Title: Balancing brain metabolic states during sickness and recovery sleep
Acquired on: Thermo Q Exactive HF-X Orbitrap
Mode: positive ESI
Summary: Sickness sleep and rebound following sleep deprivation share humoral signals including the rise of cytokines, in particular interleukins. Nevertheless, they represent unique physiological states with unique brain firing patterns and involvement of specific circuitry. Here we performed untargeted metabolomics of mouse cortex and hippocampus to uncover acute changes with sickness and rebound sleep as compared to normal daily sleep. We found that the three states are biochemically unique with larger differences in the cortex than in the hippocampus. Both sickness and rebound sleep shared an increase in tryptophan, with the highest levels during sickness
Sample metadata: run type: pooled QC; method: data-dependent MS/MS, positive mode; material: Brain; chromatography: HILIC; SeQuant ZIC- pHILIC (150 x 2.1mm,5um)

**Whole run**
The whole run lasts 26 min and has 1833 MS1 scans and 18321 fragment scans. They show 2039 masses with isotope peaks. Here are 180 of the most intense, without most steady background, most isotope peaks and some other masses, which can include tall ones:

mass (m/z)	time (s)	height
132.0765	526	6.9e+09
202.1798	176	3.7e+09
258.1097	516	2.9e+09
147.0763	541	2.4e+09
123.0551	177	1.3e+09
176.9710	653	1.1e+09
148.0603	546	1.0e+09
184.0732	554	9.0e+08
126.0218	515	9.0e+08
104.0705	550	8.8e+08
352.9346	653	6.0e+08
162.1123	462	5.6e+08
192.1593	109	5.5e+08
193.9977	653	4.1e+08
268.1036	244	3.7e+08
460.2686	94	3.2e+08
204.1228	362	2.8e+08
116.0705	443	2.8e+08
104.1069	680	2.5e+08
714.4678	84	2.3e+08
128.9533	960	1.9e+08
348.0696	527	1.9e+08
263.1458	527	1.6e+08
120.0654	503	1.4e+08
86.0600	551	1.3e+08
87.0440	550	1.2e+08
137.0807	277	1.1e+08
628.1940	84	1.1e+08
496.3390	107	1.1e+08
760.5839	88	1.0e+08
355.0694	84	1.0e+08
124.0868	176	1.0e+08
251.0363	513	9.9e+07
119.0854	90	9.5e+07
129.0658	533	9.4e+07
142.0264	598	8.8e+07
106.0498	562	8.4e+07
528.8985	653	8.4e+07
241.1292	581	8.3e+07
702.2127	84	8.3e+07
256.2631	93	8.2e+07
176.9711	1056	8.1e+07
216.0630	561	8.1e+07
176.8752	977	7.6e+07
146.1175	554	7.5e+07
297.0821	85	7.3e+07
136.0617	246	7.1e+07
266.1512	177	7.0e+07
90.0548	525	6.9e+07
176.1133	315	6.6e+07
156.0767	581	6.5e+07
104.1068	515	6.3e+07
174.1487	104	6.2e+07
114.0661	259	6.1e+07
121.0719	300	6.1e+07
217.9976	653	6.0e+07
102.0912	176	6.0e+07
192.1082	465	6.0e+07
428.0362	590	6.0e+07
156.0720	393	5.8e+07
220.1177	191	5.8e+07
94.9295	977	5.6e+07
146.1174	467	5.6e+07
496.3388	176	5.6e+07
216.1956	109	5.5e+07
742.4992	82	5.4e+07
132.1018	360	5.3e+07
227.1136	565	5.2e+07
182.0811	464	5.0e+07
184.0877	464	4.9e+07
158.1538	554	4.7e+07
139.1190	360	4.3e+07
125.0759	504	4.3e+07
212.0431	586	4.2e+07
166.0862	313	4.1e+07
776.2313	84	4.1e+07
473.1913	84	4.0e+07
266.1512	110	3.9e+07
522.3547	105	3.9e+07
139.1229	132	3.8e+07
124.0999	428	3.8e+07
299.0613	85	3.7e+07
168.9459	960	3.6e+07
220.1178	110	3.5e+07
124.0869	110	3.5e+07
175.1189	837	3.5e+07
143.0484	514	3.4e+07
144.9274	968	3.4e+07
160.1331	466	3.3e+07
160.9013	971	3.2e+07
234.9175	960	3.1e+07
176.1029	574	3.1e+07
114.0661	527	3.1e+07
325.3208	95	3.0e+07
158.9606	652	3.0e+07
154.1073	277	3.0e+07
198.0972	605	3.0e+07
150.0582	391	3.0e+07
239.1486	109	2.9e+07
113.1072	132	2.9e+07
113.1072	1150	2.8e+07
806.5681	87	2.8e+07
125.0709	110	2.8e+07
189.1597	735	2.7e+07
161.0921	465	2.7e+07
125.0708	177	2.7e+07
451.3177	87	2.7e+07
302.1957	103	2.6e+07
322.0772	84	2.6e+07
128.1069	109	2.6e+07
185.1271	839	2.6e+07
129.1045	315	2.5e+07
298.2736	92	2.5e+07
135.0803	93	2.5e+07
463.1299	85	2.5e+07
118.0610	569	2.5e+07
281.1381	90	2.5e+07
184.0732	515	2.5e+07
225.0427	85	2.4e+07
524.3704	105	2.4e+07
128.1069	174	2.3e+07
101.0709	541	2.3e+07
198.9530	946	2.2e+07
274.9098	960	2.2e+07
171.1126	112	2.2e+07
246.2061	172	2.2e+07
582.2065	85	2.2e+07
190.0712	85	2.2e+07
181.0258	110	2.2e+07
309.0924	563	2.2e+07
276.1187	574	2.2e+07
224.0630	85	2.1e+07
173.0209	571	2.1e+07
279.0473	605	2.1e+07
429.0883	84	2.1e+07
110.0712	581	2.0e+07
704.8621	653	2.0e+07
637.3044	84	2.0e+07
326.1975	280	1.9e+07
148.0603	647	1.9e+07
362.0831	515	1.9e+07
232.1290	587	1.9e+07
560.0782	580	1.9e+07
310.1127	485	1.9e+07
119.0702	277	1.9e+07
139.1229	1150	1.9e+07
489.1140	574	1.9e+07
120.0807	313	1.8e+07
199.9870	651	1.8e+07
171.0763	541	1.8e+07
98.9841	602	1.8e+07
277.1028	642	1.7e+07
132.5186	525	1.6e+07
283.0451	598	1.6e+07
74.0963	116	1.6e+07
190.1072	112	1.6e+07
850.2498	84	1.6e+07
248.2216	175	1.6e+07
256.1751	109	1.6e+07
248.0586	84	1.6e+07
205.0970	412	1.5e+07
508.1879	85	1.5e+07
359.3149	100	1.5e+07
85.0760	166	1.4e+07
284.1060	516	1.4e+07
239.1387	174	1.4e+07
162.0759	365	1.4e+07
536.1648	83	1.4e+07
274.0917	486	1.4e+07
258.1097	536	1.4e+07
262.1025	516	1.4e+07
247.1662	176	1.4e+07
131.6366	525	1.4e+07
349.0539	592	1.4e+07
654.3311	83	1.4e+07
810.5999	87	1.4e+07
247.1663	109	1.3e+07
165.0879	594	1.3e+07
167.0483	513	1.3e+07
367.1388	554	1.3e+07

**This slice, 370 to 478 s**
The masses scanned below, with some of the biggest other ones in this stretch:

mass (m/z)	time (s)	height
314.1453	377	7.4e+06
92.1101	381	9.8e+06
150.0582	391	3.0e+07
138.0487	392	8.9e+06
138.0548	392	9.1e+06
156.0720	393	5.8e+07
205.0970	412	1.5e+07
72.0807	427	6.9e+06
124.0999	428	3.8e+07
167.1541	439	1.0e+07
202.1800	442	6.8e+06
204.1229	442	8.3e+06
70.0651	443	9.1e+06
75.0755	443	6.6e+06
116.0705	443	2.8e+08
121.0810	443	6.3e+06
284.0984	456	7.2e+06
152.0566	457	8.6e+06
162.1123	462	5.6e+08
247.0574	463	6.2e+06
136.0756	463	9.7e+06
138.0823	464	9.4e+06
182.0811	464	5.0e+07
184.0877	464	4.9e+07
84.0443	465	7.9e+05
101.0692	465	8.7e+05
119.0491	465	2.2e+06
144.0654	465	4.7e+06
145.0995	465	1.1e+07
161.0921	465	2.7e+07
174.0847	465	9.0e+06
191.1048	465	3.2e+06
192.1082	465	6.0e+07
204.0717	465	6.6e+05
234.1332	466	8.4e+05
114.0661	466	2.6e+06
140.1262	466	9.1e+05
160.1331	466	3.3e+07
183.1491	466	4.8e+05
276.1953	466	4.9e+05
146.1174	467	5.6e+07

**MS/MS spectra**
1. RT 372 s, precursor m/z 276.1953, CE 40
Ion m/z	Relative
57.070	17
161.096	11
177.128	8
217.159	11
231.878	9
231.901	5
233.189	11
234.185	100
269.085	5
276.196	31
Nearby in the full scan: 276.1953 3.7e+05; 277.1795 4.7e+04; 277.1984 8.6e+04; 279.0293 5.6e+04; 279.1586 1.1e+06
The ion is C17H26NO2+. Confidence 0.93.
Peak formulas, by exact mass: 57.070 C4H9+ | 161.096 C11H13O+ | 177.128 C12H17O+ (loss of C5H9NO) | 217.159 C15H21O+ (loss of C2H5NO) | 233.189 C16H25O+ (loss of HNCO) | 234.185 C15H24NO+ (loss of C2H2O) | 276.196 precursor

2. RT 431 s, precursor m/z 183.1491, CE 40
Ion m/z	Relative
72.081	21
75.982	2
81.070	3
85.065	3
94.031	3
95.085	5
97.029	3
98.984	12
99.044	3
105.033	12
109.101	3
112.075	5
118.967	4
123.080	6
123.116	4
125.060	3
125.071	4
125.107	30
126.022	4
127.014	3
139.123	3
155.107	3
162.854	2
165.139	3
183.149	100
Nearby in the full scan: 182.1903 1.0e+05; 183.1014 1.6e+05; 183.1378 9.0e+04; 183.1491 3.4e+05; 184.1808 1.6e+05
Tentative composition C10H19N2O+. Confidence 0.65. The spectrum may be mixed.
Peak formulas, by exact mass: 72.081 C4H10N+ | 81.070 C6H9+ | 85.065 C5H9O+ (loss of C5H10N2) | 95.085 C7H11+ (loss of C3H8N2O) | 109.101 C8H13+ (loss of C2H6N2O) | 112.075 C6H10NO+ (loss of C4H9N) | 123.080 C8H11O+ (loss of C2H8N2) | 123.116 C9H15+ (loss of CH4N2O) | 125.071 C6H9N2O+ (loss of C4H10) | 125.107 C7H13N2+ (loss of C3H6O) | 139.123 C8H15N2+ (loss of C2H4O) | 165.139 C10H17N2+ (loss of H2O) | 183.149 precursor

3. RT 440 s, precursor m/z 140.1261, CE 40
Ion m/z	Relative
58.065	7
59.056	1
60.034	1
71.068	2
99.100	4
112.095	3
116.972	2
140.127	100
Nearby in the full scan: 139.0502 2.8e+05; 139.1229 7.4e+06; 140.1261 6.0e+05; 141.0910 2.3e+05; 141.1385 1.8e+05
Tentative composition C8H15N2+. The selected precursor is its M+1 isotope peak.

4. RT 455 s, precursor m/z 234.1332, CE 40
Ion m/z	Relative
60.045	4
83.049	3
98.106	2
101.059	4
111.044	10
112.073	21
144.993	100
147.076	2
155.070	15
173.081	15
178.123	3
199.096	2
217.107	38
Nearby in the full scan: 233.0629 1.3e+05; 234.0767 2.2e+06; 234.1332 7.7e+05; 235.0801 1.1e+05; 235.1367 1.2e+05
The ion is C10H20NO5+. The spectrum may be mixed.

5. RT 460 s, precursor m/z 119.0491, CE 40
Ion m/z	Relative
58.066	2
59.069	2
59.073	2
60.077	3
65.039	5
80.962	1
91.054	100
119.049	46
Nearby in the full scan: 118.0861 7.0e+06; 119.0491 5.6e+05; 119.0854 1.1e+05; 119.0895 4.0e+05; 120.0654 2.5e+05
The ion is C8H7O+. Confidence 1.00.
Peak formulas, by exact mass: 65.039 C5H5+ (loss of C3H2O) | 91.054 C7H7+ (loss of CO) | 119.049 precursor

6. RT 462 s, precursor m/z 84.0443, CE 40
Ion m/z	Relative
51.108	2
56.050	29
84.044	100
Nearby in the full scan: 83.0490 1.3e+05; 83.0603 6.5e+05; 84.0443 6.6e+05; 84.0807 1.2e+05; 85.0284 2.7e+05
C4H6NO+; most likely C4H5NO as [M+H]+. No structure assigned. A better scan would help confirm this. Confidence 0.81.
Peak formulas, by exact mass: 56.050 C3H6N+ (loss of CO) | 84.044 precursor
Ranked candidates for C4H5NO [M+H]+: 3-methylideneazetidin-2-one, C=C1CNC1=O (7%) | allyl isocyanate, C=CCN=C=O (4%) | 3-ethenylaziridin-2-one, C=CC1NC1=O (3%) | other (86%)

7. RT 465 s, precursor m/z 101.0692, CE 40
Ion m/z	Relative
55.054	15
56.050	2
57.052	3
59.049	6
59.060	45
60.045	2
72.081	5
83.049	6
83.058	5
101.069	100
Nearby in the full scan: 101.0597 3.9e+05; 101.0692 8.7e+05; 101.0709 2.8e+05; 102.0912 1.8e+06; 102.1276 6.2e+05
Precursor loses H2O to 83.058. Small ions: 59.060 C2H7N2+, 59.049 C3H7O+, 55.054 C4H7+.

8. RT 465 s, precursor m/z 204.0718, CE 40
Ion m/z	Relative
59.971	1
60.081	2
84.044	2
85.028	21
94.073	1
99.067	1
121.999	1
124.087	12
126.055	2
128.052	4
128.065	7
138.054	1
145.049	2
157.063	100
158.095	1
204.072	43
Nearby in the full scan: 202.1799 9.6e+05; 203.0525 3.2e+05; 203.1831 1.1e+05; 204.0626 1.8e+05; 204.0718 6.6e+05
Unknown.

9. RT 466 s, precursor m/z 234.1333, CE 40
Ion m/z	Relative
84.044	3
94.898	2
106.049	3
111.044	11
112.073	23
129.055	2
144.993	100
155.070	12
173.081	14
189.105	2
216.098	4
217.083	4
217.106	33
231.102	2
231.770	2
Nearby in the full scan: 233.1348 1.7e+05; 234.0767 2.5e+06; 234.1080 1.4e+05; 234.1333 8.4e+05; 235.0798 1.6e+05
The ion is C10H20NO5+. The spectrum may be mixed.

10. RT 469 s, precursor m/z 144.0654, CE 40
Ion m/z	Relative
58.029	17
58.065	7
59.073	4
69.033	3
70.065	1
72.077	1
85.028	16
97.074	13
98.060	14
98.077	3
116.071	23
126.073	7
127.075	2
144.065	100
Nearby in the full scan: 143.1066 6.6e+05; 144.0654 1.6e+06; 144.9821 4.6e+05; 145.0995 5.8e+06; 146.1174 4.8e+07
The ion is C6H10NO3+. Confidence 1.00.
Peak formulas, by exact mass: 58.029 C2H4NO+ (loss of C4H6O2) | 58.065 C3H8N+ (loss of C3H2O3) | 69.033 C4H5O+ (loss of C2H5NO2) | 70.065 C4H8N+ (loss of C2H2O3) | 85.028 C4H5O2+ (loss of C2H5NO) | 98.060 C5H8NO+ (loss of CH2O2) | 116.071 C5H10NO2+ (loss of CO) | 144.065 precursor
Ranked candidates for C6H9NO3 [M+H]+: CNC(=O)C1CCC(=O)O1 (23%) | 3-hydroxy-1-methylpiperidine-2,6-dione, CN1C(=O)CCC(O)C1=O (14%) | 2-(1-hydroxycyclopropyl)-N-methyl-2-oxoacetamide, CNC(=O)C(=O)C1(O)CC1 (3%) | other (60%)

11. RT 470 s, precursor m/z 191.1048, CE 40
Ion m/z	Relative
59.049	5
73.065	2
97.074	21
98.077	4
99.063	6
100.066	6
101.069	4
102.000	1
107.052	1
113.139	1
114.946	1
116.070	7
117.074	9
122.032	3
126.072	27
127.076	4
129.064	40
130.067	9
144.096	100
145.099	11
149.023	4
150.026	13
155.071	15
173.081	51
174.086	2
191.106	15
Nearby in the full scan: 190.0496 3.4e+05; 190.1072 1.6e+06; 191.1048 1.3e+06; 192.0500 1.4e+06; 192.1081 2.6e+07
Small ions: 59.049 C3H7O+.

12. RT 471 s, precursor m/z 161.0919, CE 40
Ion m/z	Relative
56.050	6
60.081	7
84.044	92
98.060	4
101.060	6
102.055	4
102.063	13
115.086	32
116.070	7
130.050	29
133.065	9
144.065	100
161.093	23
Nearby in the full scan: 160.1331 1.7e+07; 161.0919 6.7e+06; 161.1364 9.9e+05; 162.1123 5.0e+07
Tentatively N5-methylglutamine, CNC(=O)CCC(N)C(=O)O (C6H12N2O3, [M+H]+). Confidence 0.69.
Peak formulas, by exact mass: 56.050 C3H6N+ | 60.081 C3H10N+ | 84.044 C4H6NO+ (loss of C2H7NO2) | 98.060 C5H8NO+ (loss of CH5NO2) | 101.060 C5H9O2+ (loss of CH4N2O) | 115.086 C5H11N2O+ (loss of CH2O2) | 116.070 C5H10NO2+ (loss of CH3NO) | 130.050 C5H8NO3+ (loss of CH5N) | 144.065 C6H10NO3+ (loss of NH3) | 161.093 precursor
Ranked candidates for C6H12N2O3 [M+H]+: N5-methylglutamine, CNC(=O)CCC(N)C(=O)O (69%) | other (31%)

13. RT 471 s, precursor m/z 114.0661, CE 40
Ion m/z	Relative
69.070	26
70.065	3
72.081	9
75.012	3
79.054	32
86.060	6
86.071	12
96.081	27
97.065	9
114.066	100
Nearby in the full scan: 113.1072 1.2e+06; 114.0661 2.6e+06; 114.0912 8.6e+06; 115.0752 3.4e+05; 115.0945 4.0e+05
Tentative composition C4H8N3O+. The call may need more than this one scan. The spectrum may be mixed.

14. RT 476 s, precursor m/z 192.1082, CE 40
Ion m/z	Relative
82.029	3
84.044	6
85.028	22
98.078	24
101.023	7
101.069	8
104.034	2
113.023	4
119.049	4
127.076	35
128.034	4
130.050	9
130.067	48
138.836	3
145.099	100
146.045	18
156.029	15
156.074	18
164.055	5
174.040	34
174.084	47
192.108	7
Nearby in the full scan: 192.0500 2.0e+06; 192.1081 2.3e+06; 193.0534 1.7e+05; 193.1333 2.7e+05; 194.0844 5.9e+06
Unknown.

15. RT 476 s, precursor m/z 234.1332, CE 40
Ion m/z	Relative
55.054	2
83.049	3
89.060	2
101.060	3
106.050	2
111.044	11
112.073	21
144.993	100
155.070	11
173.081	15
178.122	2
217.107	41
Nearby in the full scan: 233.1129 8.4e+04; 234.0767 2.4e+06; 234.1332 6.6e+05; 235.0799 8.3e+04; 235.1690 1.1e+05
The ion is C10H20NO5+. The spectrum may be mixed.

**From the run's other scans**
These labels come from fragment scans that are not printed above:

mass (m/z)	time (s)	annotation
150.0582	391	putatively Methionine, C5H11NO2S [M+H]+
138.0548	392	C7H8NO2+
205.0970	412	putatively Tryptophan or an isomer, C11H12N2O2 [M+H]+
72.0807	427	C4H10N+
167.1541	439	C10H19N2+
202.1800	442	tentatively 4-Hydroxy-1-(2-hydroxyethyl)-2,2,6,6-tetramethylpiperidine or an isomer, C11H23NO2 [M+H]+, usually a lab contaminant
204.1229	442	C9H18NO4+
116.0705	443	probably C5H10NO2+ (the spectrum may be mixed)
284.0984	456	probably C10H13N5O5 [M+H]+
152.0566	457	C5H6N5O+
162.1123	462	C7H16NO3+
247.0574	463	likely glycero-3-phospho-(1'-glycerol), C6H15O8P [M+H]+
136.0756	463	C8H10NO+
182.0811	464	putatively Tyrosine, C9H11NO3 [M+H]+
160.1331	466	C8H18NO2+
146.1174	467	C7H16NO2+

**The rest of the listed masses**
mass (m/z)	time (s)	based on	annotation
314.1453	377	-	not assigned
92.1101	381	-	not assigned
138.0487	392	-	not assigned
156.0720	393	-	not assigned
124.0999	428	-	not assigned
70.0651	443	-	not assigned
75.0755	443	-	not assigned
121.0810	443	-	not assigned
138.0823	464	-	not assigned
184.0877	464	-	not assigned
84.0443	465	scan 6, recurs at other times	probably C4H5NO [M+H]+ (perhaps background, or a peak's tail)
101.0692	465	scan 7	not assigned
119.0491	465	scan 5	C8H7O+
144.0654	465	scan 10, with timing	probably [M+H-NH3]+ of the molecule that gives 161.0921 (tentatively N5-methylglutamine)
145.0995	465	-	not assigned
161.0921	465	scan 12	tentatively N5-methylglutamine, C6H12N2O3 [M+H]+
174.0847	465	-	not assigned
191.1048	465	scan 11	not assigned
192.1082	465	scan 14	not assigned
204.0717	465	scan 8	not assigned
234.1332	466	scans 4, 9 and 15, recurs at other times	probably C10H20NO5+ (the spectrum may be mixed) (perhaps background, or a peak's tail)
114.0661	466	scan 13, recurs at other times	tentatively C4H8N3O+ (the spectrum may be mixed) (perhaps background, or a peak's tail)
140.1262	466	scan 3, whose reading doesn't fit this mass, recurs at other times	not assigned (perhaps background, or a peak's tail)
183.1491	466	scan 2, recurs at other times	tentatively C10H19N2O+ (the spectrum may be mixed) (perhaps background, or a peak's tail)
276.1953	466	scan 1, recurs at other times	C17H26NO2+ (perhaps background, or a peak's tail)

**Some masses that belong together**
- At 465 s, 2 masses probably come from one molecule, tentatively N5-methylglutamine (C6H12N2O3): 161.0921 [M+H]+ and 144.0654 [M+H-NH3]+.